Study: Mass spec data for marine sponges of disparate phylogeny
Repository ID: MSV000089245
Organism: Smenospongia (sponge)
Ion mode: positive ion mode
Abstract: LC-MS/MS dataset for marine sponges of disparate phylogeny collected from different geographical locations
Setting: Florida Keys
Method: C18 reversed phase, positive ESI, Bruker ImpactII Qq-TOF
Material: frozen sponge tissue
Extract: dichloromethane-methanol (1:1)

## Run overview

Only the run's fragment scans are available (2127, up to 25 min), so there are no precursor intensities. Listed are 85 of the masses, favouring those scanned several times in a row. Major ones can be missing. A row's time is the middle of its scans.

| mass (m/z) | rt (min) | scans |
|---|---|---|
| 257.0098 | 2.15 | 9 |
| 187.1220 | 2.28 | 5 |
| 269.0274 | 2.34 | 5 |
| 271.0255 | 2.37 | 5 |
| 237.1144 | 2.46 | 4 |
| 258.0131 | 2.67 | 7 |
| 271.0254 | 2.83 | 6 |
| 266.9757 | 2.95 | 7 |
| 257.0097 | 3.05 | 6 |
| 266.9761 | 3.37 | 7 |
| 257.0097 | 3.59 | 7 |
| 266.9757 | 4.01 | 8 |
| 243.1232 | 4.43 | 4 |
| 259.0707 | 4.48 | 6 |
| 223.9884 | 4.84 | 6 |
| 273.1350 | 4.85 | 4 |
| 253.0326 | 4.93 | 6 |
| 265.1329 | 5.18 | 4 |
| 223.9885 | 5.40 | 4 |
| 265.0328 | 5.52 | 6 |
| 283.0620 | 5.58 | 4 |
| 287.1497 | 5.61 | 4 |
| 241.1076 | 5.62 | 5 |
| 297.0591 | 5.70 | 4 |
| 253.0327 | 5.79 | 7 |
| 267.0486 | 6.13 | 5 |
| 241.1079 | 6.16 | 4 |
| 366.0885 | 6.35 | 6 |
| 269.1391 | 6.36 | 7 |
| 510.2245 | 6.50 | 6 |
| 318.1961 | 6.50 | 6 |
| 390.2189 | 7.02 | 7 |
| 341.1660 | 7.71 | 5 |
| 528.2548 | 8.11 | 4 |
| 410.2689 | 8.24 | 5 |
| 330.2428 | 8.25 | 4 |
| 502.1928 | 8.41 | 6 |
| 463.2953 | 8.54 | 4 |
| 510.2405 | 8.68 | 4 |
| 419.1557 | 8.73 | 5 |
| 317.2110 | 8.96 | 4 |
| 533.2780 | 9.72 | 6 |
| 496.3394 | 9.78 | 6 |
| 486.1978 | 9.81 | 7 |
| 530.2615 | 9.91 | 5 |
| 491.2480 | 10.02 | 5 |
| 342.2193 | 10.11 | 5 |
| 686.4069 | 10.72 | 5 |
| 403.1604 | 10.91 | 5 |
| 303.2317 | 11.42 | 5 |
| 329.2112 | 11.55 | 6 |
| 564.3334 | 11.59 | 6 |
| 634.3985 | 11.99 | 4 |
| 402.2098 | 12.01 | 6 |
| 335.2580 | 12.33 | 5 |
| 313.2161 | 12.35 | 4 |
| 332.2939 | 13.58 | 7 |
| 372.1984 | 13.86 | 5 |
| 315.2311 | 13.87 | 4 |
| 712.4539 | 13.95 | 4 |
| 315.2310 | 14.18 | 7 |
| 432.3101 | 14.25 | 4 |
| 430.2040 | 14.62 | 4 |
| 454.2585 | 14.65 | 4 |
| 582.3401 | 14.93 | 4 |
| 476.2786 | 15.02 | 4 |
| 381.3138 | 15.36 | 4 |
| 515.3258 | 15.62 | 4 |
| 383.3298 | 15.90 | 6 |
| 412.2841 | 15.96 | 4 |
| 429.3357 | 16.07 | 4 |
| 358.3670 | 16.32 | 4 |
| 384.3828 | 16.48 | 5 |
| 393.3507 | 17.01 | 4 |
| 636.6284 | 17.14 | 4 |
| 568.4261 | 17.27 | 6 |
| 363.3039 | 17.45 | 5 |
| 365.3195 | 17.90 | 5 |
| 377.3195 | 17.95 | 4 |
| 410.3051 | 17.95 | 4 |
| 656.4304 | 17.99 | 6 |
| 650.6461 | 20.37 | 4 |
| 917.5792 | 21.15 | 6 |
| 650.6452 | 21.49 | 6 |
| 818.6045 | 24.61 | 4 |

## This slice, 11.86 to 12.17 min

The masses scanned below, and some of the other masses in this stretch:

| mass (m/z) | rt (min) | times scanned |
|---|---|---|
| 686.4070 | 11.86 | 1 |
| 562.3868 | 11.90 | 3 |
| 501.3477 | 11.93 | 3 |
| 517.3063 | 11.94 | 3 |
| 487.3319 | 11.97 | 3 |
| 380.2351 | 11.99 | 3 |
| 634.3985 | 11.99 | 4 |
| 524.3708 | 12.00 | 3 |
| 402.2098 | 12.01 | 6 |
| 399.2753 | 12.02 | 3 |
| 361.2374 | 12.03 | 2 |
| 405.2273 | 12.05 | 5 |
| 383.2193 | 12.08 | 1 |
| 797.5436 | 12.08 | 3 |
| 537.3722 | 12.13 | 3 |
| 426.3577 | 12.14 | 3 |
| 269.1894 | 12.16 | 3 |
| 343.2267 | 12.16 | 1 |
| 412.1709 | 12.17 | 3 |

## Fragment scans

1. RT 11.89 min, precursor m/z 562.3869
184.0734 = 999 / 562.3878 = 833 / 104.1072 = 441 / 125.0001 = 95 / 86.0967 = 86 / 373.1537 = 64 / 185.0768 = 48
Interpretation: Fragments are those of a lysophosphatidylcholine. Mass fits LPC 21:2, C29H56NO7P, as [M+H]+.

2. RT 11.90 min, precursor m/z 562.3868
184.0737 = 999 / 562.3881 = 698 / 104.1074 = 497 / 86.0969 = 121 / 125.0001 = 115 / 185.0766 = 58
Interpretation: Peaks explained: 184.0737 C5H15NO4P+, 125.0001 C2H6O4P+, 104.1074 C5H14NO+, 86.0969 C5H12N+. Lipid: LPC 21:2 (C29H56NO7P, [M+H]+).

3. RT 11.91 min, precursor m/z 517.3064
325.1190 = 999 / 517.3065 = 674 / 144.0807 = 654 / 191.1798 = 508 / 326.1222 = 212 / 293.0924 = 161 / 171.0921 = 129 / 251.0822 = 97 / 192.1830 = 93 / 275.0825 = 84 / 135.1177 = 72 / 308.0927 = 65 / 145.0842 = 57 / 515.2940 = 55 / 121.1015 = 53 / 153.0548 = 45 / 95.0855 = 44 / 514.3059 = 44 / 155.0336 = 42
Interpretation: Ion C32H41N2O4+, likely [M+H]+ of C32H40N2O4; structure open.

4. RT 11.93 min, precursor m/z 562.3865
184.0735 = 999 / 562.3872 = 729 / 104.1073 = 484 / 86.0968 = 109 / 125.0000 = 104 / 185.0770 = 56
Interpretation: Lipid: LPC 21:2 (C29H56NO7P, [M+H]+).

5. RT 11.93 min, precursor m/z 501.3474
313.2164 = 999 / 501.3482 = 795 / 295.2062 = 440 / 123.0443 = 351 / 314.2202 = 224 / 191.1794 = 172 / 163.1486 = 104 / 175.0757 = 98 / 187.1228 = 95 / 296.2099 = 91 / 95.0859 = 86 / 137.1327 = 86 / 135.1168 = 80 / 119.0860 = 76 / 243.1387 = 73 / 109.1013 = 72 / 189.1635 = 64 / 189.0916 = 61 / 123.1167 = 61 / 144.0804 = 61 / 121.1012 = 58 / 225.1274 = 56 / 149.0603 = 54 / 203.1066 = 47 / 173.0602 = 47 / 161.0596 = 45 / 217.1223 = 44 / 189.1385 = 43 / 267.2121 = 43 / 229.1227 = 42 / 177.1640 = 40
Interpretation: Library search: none. No formula scored well. Small ions: 163.1486 C12H19+, 137.1327 C10H17+, 135.1168 C10H15+, 119.0860 C9H11+, 95.0859 C7H11+.

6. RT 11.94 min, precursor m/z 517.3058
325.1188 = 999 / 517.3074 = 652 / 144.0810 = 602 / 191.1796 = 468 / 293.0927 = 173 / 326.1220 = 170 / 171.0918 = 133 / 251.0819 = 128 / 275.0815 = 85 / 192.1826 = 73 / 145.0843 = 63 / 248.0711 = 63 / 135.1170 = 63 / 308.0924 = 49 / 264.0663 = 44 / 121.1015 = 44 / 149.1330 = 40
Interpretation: Ion C32H41N2O4+, likely [M+H]+ of C32H40N2O4; structure open.

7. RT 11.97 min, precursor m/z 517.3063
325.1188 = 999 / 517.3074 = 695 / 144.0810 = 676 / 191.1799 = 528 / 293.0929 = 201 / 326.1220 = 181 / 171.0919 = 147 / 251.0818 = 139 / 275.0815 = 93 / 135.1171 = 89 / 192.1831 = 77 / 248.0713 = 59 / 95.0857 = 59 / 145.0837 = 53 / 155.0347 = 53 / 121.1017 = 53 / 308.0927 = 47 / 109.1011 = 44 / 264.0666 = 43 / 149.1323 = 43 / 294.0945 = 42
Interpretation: Assigned product ions: 325.1188 C18H17N2O4+, 293.0929 C17H13N2O3+, 144.0810 C10H10N+. Ion C32H41N2O4+, likely [M+H]+ of C32H40N2O4; structure open.

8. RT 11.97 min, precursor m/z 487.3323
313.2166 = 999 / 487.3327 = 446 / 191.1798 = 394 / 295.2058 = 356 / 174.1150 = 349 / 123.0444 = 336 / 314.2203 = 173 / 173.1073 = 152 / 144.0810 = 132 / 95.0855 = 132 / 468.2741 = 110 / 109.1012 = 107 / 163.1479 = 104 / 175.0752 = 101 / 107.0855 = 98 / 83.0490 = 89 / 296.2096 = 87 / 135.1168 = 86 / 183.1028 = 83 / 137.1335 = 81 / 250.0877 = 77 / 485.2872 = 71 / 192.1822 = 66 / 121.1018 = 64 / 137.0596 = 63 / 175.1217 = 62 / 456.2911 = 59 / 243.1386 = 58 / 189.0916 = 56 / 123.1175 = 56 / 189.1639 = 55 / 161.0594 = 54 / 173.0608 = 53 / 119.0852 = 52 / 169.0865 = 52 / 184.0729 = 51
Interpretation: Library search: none. Ranked ion formulas (unconfirmed): C32H43N2O2+, score 0.16. Small ions: 163.1479 C12H19+, 144.0810 C10H10N+, 109.1012 C8H13+, 107.0855 C8H11+, 95.0855 C7H11+.

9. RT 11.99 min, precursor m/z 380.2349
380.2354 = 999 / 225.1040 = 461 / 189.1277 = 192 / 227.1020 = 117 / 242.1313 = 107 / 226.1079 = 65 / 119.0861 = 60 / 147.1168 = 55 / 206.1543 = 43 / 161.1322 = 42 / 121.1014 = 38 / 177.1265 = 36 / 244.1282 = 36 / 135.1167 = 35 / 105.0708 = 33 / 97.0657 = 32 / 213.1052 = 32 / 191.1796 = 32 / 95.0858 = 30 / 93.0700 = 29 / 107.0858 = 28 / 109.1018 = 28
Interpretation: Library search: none. Ranked ion formulas (unconfirmed): C20H34N3O2S+, score 0.11. Small ions: 161.1322 C12H17+, 147.1168 C11H15+, 135.1167 C10H15+, 121.1014 C9H13+, 119.0861 C9H11+.

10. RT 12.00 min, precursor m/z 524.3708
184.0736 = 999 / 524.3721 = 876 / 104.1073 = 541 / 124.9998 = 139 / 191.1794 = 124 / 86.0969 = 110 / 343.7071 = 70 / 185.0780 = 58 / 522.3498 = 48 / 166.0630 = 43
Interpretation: LPC 18:0, C26H54NO7P, [M+H]+; lysophosphatidylcholine by its class-specific fragments.

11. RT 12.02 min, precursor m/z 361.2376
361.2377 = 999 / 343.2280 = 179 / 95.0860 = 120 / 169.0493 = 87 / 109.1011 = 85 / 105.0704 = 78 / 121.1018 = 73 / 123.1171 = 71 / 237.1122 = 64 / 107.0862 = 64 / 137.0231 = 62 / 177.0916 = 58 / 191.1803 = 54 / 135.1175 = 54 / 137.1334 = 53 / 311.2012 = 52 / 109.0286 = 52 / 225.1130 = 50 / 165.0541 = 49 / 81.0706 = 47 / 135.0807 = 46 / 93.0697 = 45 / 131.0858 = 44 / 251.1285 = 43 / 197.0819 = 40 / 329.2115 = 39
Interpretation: Composition C22H33O4+; not identified further.

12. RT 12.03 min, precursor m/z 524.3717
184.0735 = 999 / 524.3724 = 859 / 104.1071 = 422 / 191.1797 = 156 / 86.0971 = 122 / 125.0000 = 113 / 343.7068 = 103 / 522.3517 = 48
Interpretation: Peaks explained: 184.0735 C5H15NO4P+, 125.0000 C2H6O4P+, 104.1071 C5H14NO+, 86.0971 C5H12N+. Level 3: LPC 18:0 | C26H54NO7P | [M+H]+.

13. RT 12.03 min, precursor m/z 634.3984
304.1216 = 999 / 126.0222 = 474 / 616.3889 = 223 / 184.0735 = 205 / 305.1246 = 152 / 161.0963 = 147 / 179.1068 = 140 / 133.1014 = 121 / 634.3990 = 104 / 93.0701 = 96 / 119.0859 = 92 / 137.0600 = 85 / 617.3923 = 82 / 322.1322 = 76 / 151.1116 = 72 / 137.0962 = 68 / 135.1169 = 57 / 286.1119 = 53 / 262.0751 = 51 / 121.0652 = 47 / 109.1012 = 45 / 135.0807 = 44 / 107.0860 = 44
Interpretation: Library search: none. Ranked ion formulas (unconfirmed): C32H60NO9S+, score 0.09. Neutral losses: H2O to 616.3889. Small ions: 135.1169 C10H15+, 133.1014 C10H13+, 119.0859 C9H11+, 93.0701 C7H9+.

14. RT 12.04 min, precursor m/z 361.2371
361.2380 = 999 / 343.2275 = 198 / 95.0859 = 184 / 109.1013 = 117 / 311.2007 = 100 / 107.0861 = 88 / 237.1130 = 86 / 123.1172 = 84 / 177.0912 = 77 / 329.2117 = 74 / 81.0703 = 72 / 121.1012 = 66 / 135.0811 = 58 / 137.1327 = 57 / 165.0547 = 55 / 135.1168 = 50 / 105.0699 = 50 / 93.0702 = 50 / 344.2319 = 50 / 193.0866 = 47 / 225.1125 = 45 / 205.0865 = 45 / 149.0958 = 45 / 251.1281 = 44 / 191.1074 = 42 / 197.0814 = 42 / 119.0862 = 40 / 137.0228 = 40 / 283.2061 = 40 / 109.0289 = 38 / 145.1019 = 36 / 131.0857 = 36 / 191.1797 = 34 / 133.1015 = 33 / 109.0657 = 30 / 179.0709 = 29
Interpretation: Composition C22H33O4+; not identified further.

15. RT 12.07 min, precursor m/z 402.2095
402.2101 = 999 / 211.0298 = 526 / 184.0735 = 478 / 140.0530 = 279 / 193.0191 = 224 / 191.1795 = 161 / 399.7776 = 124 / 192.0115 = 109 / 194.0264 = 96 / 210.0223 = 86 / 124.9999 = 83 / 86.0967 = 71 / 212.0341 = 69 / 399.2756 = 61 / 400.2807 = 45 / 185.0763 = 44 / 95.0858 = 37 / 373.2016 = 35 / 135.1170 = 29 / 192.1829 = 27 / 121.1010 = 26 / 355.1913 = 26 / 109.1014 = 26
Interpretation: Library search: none. No formula scored well. Small ions: 135.1170 C10H15+, 95.0858 C7H11+, 86.0967 C5H12N+.

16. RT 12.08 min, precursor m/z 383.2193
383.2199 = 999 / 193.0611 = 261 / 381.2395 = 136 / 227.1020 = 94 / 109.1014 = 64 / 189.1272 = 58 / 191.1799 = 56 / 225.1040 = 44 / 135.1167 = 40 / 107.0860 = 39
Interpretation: Ion C22H32NaO4+, likely [M+Na]+ of C22H32O4; structure open. A better scan would help confirm this.
Chance of each structure for C22H32O4 [M+Na]+:
- 17% C=CC1(C)CC2=CCC3C(C)(C(=O)O)CCCC3(C)C2CC1OC(C)=O
- 83% other

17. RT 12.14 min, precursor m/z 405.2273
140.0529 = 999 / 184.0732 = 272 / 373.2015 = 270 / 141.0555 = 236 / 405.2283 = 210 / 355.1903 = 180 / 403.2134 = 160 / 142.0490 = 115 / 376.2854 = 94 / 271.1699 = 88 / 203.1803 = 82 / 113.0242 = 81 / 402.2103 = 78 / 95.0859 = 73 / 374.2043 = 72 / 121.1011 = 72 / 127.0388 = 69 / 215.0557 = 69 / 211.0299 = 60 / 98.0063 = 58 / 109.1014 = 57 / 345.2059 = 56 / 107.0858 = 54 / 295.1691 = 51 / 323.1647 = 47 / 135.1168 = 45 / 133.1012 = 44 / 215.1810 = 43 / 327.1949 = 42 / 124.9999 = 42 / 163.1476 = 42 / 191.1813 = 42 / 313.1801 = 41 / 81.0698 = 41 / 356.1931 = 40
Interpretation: Ion C23H33O6+, likely [M+H]+ of C23H32O6; structure open.

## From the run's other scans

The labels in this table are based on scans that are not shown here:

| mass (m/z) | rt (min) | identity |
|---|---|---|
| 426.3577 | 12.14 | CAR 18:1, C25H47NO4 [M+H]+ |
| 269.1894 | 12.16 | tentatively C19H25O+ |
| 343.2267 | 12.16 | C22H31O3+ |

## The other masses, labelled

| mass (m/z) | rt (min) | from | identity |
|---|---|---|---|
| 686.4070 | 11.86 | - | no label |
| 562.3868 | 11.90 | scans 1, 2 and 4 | LPC 21:2, C29H56NO7P [M+H]+ |
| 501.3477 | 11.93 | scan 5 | no label |
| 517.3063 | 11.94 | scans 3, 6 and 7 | probably C32H40N2O4 [M+H]+ |
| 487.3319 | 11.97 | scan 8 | no label |
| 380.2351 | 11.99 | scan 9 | no label |
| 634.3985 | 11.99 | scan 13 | no label |
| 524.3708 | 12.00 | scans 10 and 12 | LPC 18:0, C26H54NO7P [M+H]+ |
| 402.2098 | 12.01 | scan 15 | no label |
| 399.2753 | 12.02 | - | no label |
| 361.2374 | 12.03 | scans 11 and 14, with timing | probably [M+H]+ of the molecule that gives 383.2193 (C22H32O4) |
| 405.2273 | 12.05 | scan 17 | probably C23H32O6 [M+H]+ |
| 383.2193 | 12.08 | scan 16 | probably C22H32O4 [M+Na]+ |
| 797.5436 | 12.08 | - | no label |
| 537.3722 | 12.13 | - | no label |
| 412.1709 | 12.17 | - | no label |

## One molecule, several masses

- At 12.08 min, 2 masses probably come from one molecule, C22H32O4: 383.2193 [M+Na]+ and 361.2374 [M+H]+.